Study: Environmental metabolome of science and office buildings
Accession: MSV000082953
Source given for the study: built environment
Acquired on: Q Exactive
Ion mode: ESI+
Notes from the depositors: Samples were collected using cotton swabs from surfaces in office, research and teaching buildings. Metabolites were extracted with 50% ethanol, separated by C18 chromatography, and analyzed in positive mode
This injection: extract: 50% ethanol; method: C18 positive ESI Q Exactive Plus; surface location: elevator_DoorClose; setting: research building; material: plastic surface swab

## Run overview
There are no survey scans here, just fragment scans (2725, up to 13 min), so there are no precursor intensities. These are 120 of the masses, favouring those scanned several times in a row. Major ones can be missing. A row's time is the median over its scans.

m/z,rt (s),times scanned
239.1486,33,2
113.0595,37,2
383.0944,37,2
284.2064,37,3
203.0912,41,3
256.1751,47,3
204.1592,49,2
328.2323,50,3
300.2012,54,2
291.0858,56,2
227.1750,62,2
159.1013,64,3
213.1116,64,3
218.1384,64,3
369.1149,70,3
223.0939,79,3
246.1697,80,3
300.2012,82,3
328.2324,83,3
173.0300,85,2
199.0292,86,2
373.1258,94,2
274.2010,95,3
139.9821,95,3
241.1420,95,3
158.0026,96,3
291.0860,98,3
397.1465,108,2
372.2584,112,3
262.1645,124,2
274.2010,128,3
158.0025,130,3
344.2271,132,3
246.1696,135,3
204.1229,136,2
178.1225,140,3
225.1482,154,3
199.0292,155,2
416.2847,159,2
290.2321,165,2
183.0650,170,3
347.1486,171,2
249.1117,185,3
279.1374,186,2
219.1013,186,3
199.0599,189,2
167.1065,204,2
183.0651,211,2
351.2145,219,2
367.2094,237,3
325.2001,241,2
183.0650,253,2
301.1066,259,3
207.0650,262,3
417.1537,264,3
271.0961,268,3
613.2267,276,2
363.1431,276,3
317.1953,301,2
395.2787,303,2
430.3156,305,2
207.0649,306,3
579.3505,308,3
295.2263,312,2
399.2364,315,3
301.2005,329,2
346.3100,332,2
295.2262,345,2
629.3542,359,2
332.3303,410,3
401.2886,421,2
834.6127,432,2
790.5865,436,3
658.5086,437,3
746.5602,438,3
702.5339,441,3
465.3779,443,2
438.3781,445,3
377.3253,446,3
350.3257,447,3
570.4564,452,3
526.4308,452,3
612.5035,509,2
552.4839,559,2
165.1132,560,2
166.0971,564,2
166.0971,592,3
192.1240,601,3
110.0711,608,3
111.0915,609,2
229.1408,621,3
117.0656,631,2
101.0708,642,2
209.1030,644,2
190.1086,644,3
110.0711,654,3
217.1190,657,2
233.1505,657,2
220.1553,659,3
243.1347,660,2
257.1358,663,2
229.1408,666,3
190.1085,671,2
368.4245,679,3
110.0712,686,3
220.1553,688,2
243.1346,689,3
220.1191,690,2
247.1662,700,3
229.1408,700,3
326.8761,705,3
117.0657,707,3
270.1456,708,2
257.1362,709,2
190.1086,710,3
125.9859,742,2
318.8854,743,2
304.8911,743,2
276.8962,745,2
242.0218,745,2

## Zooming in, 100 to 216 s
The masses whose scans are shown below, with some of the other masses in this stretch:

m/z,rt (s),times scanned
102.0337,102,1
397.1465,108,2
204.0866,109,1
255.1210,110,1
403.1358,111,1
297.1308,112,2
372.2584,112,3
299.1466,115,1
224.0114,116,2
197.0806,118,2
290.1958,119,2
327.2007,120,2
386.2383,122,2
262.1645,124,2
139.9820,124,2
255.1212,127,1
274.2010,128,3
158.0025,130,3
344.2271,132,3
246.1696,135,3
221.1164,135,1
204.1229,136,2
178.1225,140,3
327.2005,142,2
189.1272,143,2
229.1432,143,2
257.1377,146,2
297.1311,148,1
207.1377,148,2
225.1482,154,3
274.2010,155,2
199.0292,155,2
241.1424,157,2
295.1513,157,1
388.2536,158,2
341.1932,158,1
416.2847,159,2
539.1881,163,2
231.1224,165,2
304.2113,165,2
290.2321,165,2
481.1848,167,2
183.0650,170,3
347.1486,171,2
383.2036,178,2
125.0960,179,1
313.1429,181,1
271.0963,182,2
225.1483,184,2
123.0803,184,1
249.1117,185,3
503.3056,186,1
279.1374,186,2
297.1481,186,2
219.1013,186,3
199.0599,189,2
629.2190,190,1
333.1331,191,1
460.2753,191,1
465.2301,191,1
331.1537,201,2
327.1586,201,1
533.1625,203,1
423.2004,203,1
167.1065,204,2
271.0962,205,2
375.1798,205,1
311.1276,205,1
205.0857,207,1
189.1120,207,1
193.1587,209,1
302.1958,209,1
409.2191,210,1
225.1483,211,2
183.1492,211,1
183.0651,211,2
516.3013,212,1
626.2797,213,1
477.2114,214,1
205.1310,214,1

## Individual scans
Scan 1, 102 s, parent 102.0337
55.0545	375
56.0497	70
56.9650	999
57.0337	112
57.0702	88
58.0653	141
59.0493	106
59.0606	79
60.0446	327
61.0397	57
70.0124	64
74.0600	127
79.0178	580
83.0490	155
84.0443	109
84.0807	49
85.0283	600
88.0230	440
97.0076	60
Unknown.

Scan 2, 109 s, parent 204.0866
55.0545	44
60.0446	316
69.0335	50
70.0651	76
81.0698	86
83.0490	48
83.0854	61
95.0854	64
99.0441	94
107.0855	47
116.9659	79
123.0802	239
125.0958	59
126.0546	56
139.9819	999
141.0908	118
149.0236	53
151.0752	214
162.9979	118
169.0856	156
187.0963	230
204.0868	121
Ion formula C8H14NO5+; adduct and structure open. This scan alone may not settle the call. Much of the strong signal is not assigned to this ion.

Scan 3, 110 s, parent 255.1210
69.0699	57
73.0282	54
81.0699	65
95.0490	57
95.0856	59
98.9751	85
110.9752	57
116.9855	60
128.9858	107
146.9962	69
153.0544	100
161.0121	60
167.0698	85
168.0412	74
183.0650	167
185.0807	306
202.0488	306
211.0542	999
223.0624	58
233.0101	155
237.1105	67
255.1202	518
Fragments with one fitting formula: 153.0544 C8H9O3+, 95.0856 C7H11+, 95.0490 C6H7O+, 81.0699 C6H9+, 73.0282 C3H5O2+, 69.0699 C5H9+.

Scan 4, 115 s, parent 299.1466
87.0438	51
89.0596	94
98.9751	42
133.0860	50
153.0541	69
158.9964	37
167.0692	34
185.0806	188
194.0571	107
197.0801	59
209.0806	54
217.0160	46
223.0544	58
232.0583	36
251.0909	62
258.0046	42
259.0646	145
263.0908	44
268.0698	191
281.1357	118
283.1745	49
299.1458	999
Best ion formula, uncertain: C13H24NaO6+.

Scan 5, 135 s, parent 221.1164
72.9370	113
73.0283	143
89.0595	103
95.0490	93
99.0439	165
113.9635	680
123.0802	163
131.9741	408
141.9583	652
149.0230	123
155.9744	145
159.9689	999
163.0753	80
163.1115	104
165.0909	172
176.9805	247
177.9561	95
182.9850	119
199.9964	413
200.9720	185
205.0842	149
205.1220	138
Best ion formula, uncertain: C13H17O3+. This scan alone may not settle the call. Much of the strong signal is not assigned to this ion.

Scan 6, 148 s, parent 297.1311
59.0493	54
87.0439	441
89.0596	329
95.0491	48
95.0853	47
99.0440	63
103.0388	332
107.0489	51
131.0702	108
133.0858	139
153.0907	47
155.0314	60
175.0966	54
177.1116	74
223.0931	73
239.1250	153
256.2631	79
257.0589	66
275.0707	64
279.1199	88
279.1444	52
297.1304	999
Best ion formula, uncertain: C13H22NaO6+. This ion alone may not settle the call. (p = 0.57).
Annotated peaks:
- m/z 297.1304 C13H22NaO6+ (precursor)
- m/z 279.1199 C13H20NaO5+ (loss of H2O)
- m/z 239.1250 C11H20NaO4+ (loss of C2H2O2)
- m/z 223.0931 C10H16NaO4+ (loss of C3H6O2)
- m/z 177.1116 C8H17O4+
- m/z 175.0966 C8H15O4+
- m/z 155.0314 C5H8NaO4+
- m/z 153.0907 C9H13O2+
- m/z 133.0858 C6H13O3+
- m/z 131.0702 C6H11O3+
- m/z 107.0489 C7H7O+
- m/z 103.0388 C4H7O3+
- m/z 99.0440 C5H7O2+
- m/z 95.0853 C7H11+
- m/z 95.0491 C6H7O+
- m/z 89.0596 C4H9O2+
- m/z 87.0439 C4H7O2+
- m/z 59.0493 C3H7O+

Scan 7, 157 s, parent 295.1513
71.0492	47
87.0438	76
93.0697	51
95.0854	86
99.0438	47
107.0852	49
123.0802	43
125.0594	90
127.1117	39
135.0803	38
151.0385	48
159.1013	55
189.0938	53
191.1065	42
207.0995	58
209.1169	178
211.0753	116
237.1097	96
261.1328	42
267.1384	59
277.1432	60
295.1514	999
Ion C14H24NaO5+, likely [M+Na]+ of C14H24O5; structure open. (p = 0.79).
Annotated peaks:
- m/z 295.1514 C14H24NaO5+ (precursor)
- m/z 237.1097 C11H18NaO4+ (loss of C3H6O)
- m/z 209.1169 C12H17O3+
- m/z 207.0995 C10H16NaO3+ (loss of C4H8O2)
- m/z 191.1065 C12H15O2+
- m/z 159.1013 C8H15O3+
- m/z 151.0385 C8H7O3+
- m/z 135.0803 C9H11O+
- m/z 127.1117 C8H15O+
- m/z 125.0594 C7H9O2+
- m/z 123.0802 C8H11O+
- m/z 107.0852 C8H11+
- m/z 99.0438 C5H7O2+
- m/z 95.0854 C7H11+
- m/z 93.0697 C7H9+
- m/z 87.0438 C4H7O2+
- m/z 71.0492 C4H7O+

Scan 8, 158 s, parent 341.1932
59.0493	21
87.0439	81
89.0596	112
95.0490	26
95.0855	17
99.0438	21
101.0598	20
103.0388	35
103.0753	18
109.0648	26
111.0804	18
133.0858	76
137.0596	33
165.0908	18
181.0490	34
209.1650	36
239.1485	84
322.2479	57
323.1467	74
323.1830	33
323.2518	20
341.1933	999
Precursor loses H2O to 323.1830. Fragments with one fitting formula: 137.0596 C8H9O2+, 133.0858 C6H13O3+, 111.0804 C7H11O+, 109.0648 C7H9O+, 103.0753 C5H11O2+, 103.0388 C4H7O3+, 101.0598 C5H9O2+, 99.0438 C5H7O2+, 95.0855 C7H11+, 95.0490 C6H7O+, 89.0596 C4H9O2+, 87.0439 C4H7O2+, 59.0493 C3H7O+.

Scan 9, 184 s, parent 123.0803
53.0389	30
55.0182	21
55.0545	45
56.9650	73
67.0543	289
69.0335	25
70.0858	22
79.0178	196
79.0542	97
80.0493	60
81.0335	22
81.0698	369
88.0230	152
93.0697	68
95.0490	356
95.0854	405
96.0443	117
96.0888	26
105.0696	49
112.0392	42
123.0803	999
Ion C8H11O+, likely [M+H]+ of C8H10O; structure open. (p = 0.85).
Annotated peaks:
- m/z 123.0803 C8H11O+ (precursor)
- m/z 105.0696 C8H9+ (loss of H2O)
- m/z 95.0854 C7H11+ (loss of CO)
- m/z 95.0490 C6H7O+ (loss of C2H4)
- m/z 93.0697 C7H9+ (loss of CH2O)
- m/z 81.0698 C6H9+ (loss of C2H2O)
- m/z 81.0335 C5H5O+ (loss of C3H6)
- m/z 79.0542 C6H7+ (loss of C2H4O)
- m/z 79.0178 C5H3O+ (loss of C3H8)
- m/z 69.0335 C4H5O+ (loss of C4H6)
- m/z 67.0543 C5H7+ (loss of C3H4O)
- m/z 55.0545 C4H7+ (loss of C4H4O)
- m/z 55.0182 C3H3O+ (loss of C5H8)
- m/z 53.0389 C4H5+ (loss of C4H6O)

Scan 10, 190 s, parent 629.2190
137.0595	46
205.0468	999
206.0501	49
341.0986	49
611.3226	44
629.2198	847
Ion C30H38NaO13+, likely [M+Na]+ of C30H38O13; structure open. (p = 0.76).
Annotated peaks:
- m/z 629.2198 C30H38NaO13+ (precursor)
- m/z 341.0986 C17H18NaO6+
- m/z 205.0468 C9H10NaO4+
- m/z 137.0595 C8H9O2+

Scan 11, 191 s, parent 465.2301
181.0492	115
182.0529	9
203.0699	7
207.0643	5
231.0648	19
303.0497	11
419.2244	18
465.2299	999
Ion C19H38NaO11+, likely [M+Na]+ of C19H38O11; structure open. (p = 0.90). Class: Carboxylic acids and derivatives. This ion alone may not settle the call.
Annotated peaks:
- m/z 465.2299 C19H38NaO11+ (precursor)
- m/z 419.2244 C18H36NaO9+ (loss of CH2O2)
- m/z 231.0648 C13H11O4+
- m/z 207.0643 C11H11O4+
- m/z 203.0699 C12H11O3+
- m/z 181.0492 C9H9O4+

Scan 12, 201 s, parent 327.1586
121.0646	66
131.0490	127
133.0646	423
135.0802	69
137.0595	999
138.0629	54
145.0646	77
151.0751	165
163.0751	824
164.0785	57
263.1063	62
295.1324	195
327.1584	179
Ion formula C20H23O4+; adduct and structure open. (p = 1.00).
Annotated peaks:
- m/z 327.1584 C20H23O4+ (precursor)
- m/z 295.1324 C19H19O3+ (loss of CH4O)
- m/z 263.1063 C18H15O2+
- m/z 163.0751 C10H11O2+
- m/z 151.0751 C9H11O2+
- m/z 145.0646 C10H9O+
- m/z 137.0595 C8H9O2+
- m/z 135.0802 C9H11O+
- m/z 133.0646 C9H9O+
- m/z 131.0490 C9H7O+
- m/z 121.0646 C8H9O+

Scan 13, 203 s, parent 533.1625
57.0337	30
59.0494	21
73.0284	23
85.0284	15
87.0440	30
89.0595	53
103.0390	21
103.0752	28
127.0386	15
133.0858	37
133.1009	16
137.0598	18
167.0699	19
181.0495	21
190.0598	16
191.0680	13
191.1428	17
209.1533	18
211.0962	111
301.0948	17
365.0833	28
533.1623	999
Ion C24H30NaO12+, likely [M+Na]+ of C24H30O12; structure open. This scan alone may not settle the call. (p = 0.89).
Annotated peaks:
- m/z 533.1623 C24H30NaO12+ (precursor)
- m/z 365.0833 C15H18NaO9+
- m/z 211.0962 C11H15O4+
- m/z 209.1533 C13H21O2+
- m/z 191.1428 C13H19O+
- m/z 191.0680 C9H12NaO3+
- m/z 190.0598 C9H11NaO3+•
- m/z 181.0495 C9H9O4+
- m/z 167.0699 C9H11O3+
- m/z 137.0598 C8H9O2+
- m/z 133.1009 C10H13+
- m/z 133.0858 C6H13O3+
- m/z 127.0386 C6H7O3+
- m/z 103.0752 C5H11O2+
- m/z 103.0390 C4H7O3+
- m/z 89.0595 C4H9O2+
- m/z 87.0440 C4H7O2+
- m/z 85.0284 C4H5O2+
- m/z 73.0284 C3H5O2+
- m/z 59.0494 C3H7O+
- m/z 57.0337 C3H5O+

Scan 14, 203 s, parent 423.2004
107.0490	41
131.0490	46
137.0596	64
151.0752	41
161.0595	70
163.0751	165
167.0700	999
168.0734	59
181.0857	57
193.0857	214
Ion formula C22H31O8+; adduct and structure open. (p = 1.00). Class: Dibenzylbutane lignans.
Annotated peaks:
- m/z 193.0857 C11H13O3+
- m/z 181.0857 C10H13O3+
- m/z 167.0700 C9H11O3+
- m/z 163.0751 C10H11O2+
- m/z 161.0595 C10H9O2+
- m/z 151.0752 C9H11O2+
- m/z 137.0596 C8H9O2+
- m/z 131.0490 C9H7O+
- m/z 107.0490 C7H7O+

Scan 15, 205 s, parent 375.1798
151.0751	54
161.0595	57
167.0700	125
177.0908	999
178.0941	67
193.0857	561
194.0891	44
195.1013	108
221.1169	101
Ion formula C21H27O6+; adduct and structure open. (p = 0.97).
Annotated peaks:
- m/z 221.1169 C13H17O3+
- m/z 195.1013 C11H15O3+
- m/z 193.0857 C11H13O3+
- m/z 177.0908 C11H13O2+
- m/z 167.0700 C9H11O3+
- m/z 161.0595 C10H9O2+
- m/z 151.0751 C9H11O2+

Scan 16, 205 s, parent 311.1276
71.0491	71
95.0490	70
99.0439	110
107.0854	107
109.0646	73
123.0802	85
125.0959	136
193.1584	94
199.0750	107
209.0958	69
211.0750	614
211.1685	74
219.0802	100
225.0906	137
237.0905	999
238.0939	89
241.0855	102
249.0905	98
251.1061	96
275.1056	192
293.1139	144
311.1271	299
Best ion formula, uncertain: C19H19O4+. Possibly formed in the source. (p = 0.89).
Annotated peaks:
- m/z 311.1271 C19H19O4+ (precursor)
- m/z 275.1056 C19H15O2+ (loss of 2 H2O)
- m/z 251.1061 C17H15O2+ (loss of C2H4O2)
- m/z 249.0905 C17H13O2+ (loss of C2H6O2)
- m/z 241.0855 C15H13O3+ (loss of C4H6O)
- m/z 237.0905 C16H13O2+ (loss of C3H6O2)
- m/z 225.0906 C15H13O2+ (loss of C4H6O2)
- m/z 219.0802 C16H11O+ (loss of C3H8O3)
- m/z 211.0750 C14H11O2+
- m/z 209.0958 C15H13O+
- m/z 199.0750 C13H11O2+
- m/z 125.0959 C8H13O+
- m/z 123.0802 C8H11O+
- m/z 109.0646 C7H9O+
- m/z 107.0854 C8H11+
- m/z 99.0439 C5H7O2+
- m/z 95.0490 C6H7O+
- m/z 71.0491 C4H7O+

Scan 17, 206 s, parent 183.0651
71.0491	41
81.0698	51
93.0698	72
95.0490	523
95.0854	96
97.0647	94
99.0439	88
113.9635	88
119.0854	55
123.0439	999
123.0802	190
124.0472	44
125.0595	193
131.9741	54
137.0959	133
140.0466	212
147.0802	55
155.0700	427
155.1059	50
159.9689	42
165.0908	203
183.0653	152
Ion C9H11O4+, likely [M+H]+ of C9H10O4; structure open. (p = 0.95).
Candidates for C9H10O4 [M+H]+, with the chance of each:
- Syringaldehyde, COc1cc(C=O)cc(OC)c1O: 28%
- 5-hydroxy-2,4-dimethoxybenzaldehyde, COc1cc(OC)c(C=O)cc1O: 3%
- 4-hydroxy-2,5-dimethoxybenzaldehyde, COc1cc(C=O)c(OC)cc1O: 3%
- not listed: 66%
Annotated peaks:
- m/z 183.0653 C9H11O4+ (precursor)
- m/z 155.0700 C8H11O3+ (loss of CO)
- m/z 140.0466 C7H8O3+•
- m/z 125.0595 C7H9O2+ (loss of C2H2O2)
- m/z 123.0439 C7H7O2+ (loss of C2H4O2)
- m/z 99.0439 C5H7O2+ (loss of C4H4O2)
- m/z 97.0647 C6H9O+ (loss of C3H2O3)
- m/z 95.0854 C7H11+ (loss of C2O4)
- m/z 95.0490 C6H7O+ (loss of C3H4O3)
- m/z 93.0698 C7H9+ (loss of C2H2O4)
- m/z 81.0698 C6H9+
- m/z 71.0491 C4H7O+

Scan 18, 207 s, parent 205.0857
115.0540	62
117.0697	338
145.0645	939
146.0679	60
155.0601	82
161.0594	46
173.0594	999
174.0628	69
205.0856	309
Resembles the [M+H-H2O]+ spectrum of Sinapyl alcohol (COc1cc(C=CCO)cc(OC)c1O, m/z 193.0859); the precursor differs by +C. That gives C12H13O3+.
Annotated peaks:
- m/z 205.0856 C12H13O3+ (precursor)
- m/z 173.0594 C11H9O2+ (loss of CH4O)
- m/z 161.0594 C10H9O2+ (loss of C2H4O)
- m/z 145.0645 C10H9O+ (loss of C2H4O2)
- m/z 117.0697 C9H9+ (loss of C3H4O3)
- m/z 115.0540 C9H7+ (loss of C3H6O3)

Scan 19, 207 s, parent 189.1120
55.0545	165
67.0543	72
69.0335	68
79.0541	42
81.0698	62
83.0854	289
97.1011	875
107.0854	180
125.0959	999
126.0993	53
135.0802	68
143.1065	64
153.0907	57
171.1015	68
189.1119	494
Ion formula C9H17O4+; adduct and structure open. Possibly formed in the source. (p = 1.00).
Annotated peaks:
- m/z 189.1119 C9H17O4+ (precursor)
- m/z 171.1015 C9H15O3+ (loss of H2O)
- m/z 153.0907 C9H13O2+ (loss of 2 H2O)
- m/z 143.1065 C8H15O2+ (loss of CH2O2)
- m/z 135.0802 C9H11O+ (loss of 3 H2O)
- m/z 125.0959 C8H13O+ (loss of CH2O2 + H2O)
- m/z 107.0854 C8H11+
- m/z 97.1011 C7H13+ (loss of C2H4O4)
- m/z 83.0854 C6H11+
- m/z 81.0698 C6H9+
- m/z 79.0541 C6H7+
- m/z 69.0335 C4H5O+
- m/z 67.0543 C5H7+
- m/z 55.0545 C4H7+

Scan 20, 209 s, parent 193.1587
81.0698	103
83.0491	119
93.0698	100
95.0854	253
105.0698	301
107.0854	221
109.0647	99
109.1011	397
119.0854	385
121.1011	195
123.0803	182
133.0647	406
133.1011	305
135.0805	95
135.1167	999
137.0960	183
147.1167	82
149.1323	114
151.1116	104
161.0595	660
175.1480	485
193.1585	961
Ion formula C13H21O+; adduct and structure open. (p = 1.00).
Annotated peaks:
- m/z 193.1585 C13H21O+ (precursor)
- m/z 175.1480 C13H19+ (loss of H2O)
- m/z 151.1116 C10H15O+ (loss of C3H6)
- m/z 149.1323 C11H17+ (loss of C2H4O)
- m/z 147.1167 C11H15+ (loss of C2H6O)
- m/z 137.0960 C9H13O+ (loss of C4H8)
- m/z 135.1167 C10H15+ (loss of C3H6O)
- m/z 135.0805 C9H11O+ (loss of C4H10)
- m/z 133.1011 C10H13+ (loss of C3H8O)
- m/z 123.0803 C8H11O+ (loss of C5H10)
- m/z 121.1011 C9H13+ (loss of C4H8O)
- m/z 119.0854 C9H11+ (loss of C4H10O)
- m/z 109.1011 C8H13+ (loss of C5H8O)
- m/z 109.0647 C7H9O+ (loss of C6H12)
- m/z 107.0854 C8H11+ (loss of C5H10O)
- m/z 105.0698 C8H9+ (loss of C5H12O)
- m/z 95.0854 C7H11+ (loss of C6H10O)
- m/z 93.0698 C7H9+
- m/z 83.0491 C5H7O+
- m/z 81.0698 C6H9+

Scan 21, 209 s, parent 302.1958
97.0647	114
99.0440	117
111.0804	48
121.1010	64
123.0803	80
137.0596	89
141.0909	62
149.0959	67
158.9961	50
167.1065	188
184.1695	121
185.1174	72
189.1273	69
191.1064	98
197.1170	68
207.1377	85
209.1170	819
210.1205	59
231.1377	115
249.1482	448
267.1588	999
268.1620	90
Ion C15H28NO5+, likely [M+NH4]+ of C15H24O5; structure open. (p = 0.98).
Annotated peaks:
- m/z 267.1588 C15H23O4+ (loss of H2O + NH3)
- m/z 249.1482 C15H21O3+ (loss of 2 H2O + NH3)
- m/z 231.1377 C15H19O2+
- m/z 209.1170 C12H17O3+
- m/z 207.1377 C13H19O2+
- m/z 197.1170 C11H17O3+
- m/z 191.1064 C12H15O2+
- m/z 189.1273 C13H17O+
- m/z 185.1174 C10H17O3+
- m/z 184.1695 C11H22NO+
- m/z 167.1065 C10H15O2+
- m/z 149.0959 C10H13O+
- m/z 141.0909 C8H13O2+
- m/z 137.0596 C8H9O2+
- m/z 123.0803 C8H11O+
- m/z 121.1010 C9H13+
- m/z 111.0804 C7H11O+
- m/z 99.0440 C5H7O2+
- m/z 97.0647 C6H9O+

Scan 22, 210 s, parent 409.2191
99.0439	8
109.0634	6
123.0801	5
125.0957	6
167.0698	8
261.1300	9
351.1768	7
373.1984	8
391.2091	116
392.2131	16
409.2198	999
Ion C20H34NaO7+, likely [M+Na]+ of C20H34O7; structure open. (p = 0.99).
Candidates for C20H34O7 [M+Na]+, with the chance of each:
- Rhodojaponin VI, CC1(O)CC23CC(O)C4(O)C(C(O)C(O)C4(C)C)C(C)(O)C2CCC1C3O: 8%
- Kalmitoxin I, CC1(O)CC23C(O)C1CCC2C(C)(O)C1CC(O)C(C)(C)C1(O)C(O)C3O: 6%
- not listed: 86%
Annotated peaks:
- m/z 409.2198 C20H34NaO7+ (precursor)
- m/z 391.2091 C20H32NaO6+ (loss of H2O)
- m/z 351.1768 C17H28NaO6+ (loss of C3H6O)
- m/z 261.1300 C10H22NaO6+
- m/z 167.0698 C9H11O3+
- m/z 125.0957 C8H13O+
- m/z 123.0801 C8H11O+
- m/z 99.0439 C5H7O2+

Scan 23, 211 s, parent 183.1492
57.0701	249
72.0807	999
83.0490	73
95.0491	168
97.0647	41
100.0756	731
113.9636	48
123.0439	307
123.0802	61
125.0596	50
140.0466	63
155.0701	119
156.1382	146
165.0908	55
Ion formula C10H19N2O+; adduct and structure open. (p = 1.00).
Annotated peaks:
- m/z 156.1382 C9H18NO+ (loss of HCN)
- m/z 123.0802 C8H11O+ (loss of C2H8N2)
- m/z 100.0756 C5H10NO+ (loss of C5H9N)
- m/z 97.0647 C6H9O+ (loss of C4H10N2)
- m/z 95.0491 C6H7O+ (loss of C4H12N2)
- m/z 83.0490 C5H7O+
- m/z 72.0807 C4H10N+
- m/z 57.0701 C4H9+

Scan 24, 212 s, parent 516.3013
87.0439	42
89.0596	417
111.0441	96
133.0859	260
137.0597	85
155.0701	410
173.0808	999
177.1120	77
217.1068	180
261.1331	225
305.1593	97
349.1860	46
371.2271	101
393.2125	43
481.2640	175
Ion C22H46NO12+, likely [M+NH4]+ of C22H42O12; structure open. (p = 0.97).
Annotated peaks:
- m/z 481.2640 C22H41O11+ (loss of H2O + NH3)
- m/z 371.2271 C16H35O9+
- m/z 261.1331 C12H21O6+
- m/z 217.1068 C10H17O5+
- m/z 177.1120 C8H17O4+
- m/z 173.0808 C8H13O4+
- m/z 155.0701 C8H11O3+
- m/z 137.0597 C8H9O2+
- m/z 133.0859 C6H13O3+
- m/z 111.0441 C6H7O2+
- m/z 89.0596 C4H9O2+
- m/z 87.0439 C4H7O2+

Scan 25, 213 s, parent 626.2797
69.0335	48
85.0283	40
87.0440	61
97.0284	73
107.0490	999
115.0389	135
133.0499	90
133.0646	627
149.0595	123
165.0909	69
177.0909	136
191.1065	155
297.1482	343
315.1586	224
Ion C30H44NO13+, likely [M+NH4]+ of C30H40O13; structure open. (p = 1.00). Class: Diarylheptanoids.
Candidates for C30H40O13 [M+NH4]+, with the chance of each:
- O=C(CCc1ccc(O)cc1)CC(CCc1ccc(O)cc1)OC1OC(CO)C(O)C(O)C1OC1OCC(O)(CO)C1O: 5%
- O=C(CCc1ccc(O)cc1)CC(CCc1ccc(O)cc1)OC1OC(COC2OC(CO)C(O)C2O)C(O)C(O)C1O: 4%
- O=C(CCc1ccc(O)cc1)CC(CCc1ccc(O)cc1)OC1OC(COC2OCC(O)(CO)C2O)C(O)C(O)C1O: 4%
- O=C(CCc1ccc(O)cc1)CC(CCc1ccc(O)cc1)OC1OCC(O)C(OC2OC(CO)C(O)C(O)C2O)C1O: 3%
- not listed: 84%
Annotated peaks:
- m/z 315.1586 C19H23O4+
- m/z 297.1482 C19H21O3+
- m/z 191.1065 C12H15O2+
- m/z 177.0909 C11H13O2+
- m/z 165.0909 C10H13O2+
- m/z 149.0595 C9H9O2+
- m/z 133.0646 C9H9O+
- m/z 133.0499 C5H9O4+
- m/z 115.0389 C5H7O3+
- m/z 107.0490 C7H7O+
- m/z 97.0284 C5H5O2+
- m/z 87.0440 C4H7O2+
- m/z 85.0283 C4H5O2+
- m/z 69.0335 C4H5O+

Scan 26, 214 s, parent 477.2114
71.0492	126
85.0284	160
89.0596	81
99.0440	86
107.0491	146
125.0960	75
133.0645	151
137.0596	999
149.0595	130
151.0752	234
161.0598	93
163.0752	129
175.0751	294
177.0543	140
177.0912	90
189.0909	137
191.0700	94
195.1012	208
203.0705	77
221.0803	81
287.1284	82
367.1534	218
Ion C25H33O9+, likely [M+H]+ of C25H32O9; structure open. (p = 0.81).
Annotated peaks:
- m/z 367.1534 C22H23O5+
- m/z 287.1284 C17H19O4+
- m/z 221.0803 C12H13O4+
- m/z 203.0705 C12H11O3+
- m/z 195.1012 C11H15O3+
- m/z 191.0700 C11H11O3+
- m/z 189.0909 C12H13O2+
- m/z 177.0912 C11H13O2+
- m/z 177.0543 C10H9O3+
- m/z 175.0751 C11H11O2+
- m/z 163.0752 C10H11O2+
- m/z 161.0598 C10H9O2+
- m/z 151.0752 C9H11O2+
- m/z 149.0595 C9H9O2+
- m/z 137.0596 C8H9O2+
- m/z 133.0645 C9H9O+
- m/z 125.0960 C8H13O+
- m/z 107.0491 C7H7O+
- m/z 99.0440 C5H7O2+
- m/z 89.0596 C4H9O2+
- m/z 85.0284 C4H5O2+
- m/z 71.0492 C4H7O+

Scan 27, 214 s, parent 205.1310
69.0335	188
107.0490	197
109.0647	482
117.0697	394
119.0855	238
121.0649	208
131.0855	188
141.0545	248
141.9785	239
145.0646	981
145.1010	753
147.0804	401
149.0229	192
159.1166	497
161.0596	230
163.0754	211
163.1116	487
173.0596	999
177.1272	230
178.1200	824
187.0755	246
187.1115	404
Precursor loses HCN to 178.1200. Fragments with one fitting formula: 109.0647 C7H9O+, 69.0335 C4H5O+.

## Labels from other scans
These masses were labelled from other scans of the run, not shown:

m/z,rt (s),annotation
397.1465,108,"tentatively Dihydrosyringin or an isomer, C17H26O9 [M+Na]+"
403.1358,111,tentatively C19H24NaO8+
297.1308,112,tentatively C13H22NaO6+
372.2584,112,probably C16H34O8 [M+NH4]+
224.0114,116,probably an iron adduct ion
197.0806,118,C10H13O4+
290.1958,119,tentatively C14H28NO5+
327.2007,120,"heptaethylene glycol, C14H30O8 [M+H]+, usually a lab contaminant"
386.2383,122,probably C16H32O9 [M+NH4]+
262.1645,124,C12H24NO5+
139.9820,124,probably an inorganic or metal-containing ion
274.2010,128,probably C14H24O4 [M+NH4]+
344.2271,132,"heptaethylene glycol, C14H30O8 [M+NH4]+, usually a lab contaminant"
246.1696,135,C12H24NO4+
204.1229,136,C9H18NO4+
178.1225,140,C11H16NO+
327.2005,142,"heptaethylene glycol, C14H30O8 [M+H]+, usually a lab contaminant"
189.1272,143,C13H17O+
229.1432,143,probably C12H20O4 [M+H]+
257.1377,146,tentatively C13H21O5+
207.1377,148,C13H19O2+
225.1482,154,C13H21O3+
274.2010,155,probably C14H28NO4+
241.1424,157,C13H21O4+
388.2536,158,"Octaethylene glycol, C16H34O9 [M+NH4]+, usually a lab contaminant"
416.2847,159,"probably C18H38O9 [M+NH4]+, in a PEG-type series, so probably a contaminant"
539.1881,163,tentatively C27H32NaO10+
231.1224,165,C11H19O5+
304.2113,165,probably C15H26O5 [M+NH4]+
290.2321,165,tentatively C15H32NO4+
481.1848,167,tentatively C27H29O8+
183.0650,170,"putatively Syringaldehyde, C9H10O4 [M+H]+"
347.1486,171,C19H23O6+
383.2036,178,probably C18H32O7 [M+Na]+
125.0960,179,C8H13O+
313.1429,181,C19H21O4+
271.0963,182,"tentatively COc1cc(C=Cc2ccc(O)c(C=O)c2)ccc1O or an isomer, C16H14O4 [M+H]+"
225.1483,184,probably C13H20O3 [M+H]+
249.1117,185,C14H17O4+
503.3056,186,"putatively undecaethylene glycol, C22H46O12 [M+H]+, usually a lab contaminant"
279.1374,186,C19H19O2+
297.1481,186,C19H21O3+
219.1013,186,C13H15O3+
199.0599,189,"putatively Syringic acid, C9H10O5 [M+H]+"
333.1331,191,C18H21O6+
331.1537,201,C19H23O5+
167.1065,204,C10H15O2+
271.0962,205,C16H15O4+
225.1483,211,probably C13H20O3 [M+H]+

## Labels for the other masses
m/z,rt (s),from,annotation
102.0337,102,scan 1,no label
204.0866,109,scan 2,probably C8H14NO5+ (the spectrum may be mixed)
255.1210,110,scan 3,no label
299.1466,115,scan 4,tentatively C13H24NaO6+
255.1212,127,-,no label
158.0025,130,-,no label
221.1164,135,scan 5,tentatively C13H17O3+ (the spectrum may be mixed)
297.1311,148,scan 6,tentatively C13H22NaO6+
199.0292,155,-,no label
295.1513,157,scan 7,probably C14H24O5 [M+Na]+
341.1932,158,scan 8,no label
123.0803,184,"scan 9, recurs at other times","probably C8H10O [M+H]+ (perhaps background, or a peak's tail)"
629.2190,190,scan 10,probably C30H38O13 [M+Na]+
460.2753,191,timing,probably [M+NH4]+ of the molecule that gives 465.2301 (C19H38O11)
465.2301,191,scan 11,probably C19H38O11 [M+Na]+
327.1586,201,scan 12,C20H23O4+
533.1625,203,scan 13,probably C24H30O12 [M+Na]+
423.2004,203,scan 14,C22H31O8+
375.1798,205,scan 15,C21H27O6+
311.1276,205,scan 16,tentatively C19H19O4+
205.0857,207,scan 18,C12H13O3+
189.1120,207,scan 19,C9H17O4+
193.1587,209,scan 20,C13H21O+
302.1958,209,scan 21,probably C15H24O5 [M+NH4]+
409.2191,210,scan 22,probably C20H34O7 [M+Na]+
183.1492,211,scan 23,C10H19N2O+
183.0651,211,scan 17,probably C9H10O4 [M+H]+
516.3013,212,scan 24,probably C22H42O12 [M+NH4]+
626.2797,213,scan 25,probably C30H40O13 [M+NH4]+
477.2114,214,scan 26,probably C25H32O9 [M+H]+
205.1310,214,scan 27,no label

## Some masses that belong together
- At 191 s, 2 masses probably come from one molecule, C19H38O11: 465.2301 [M+Na]+ and 460.2753 [M+NH4]+.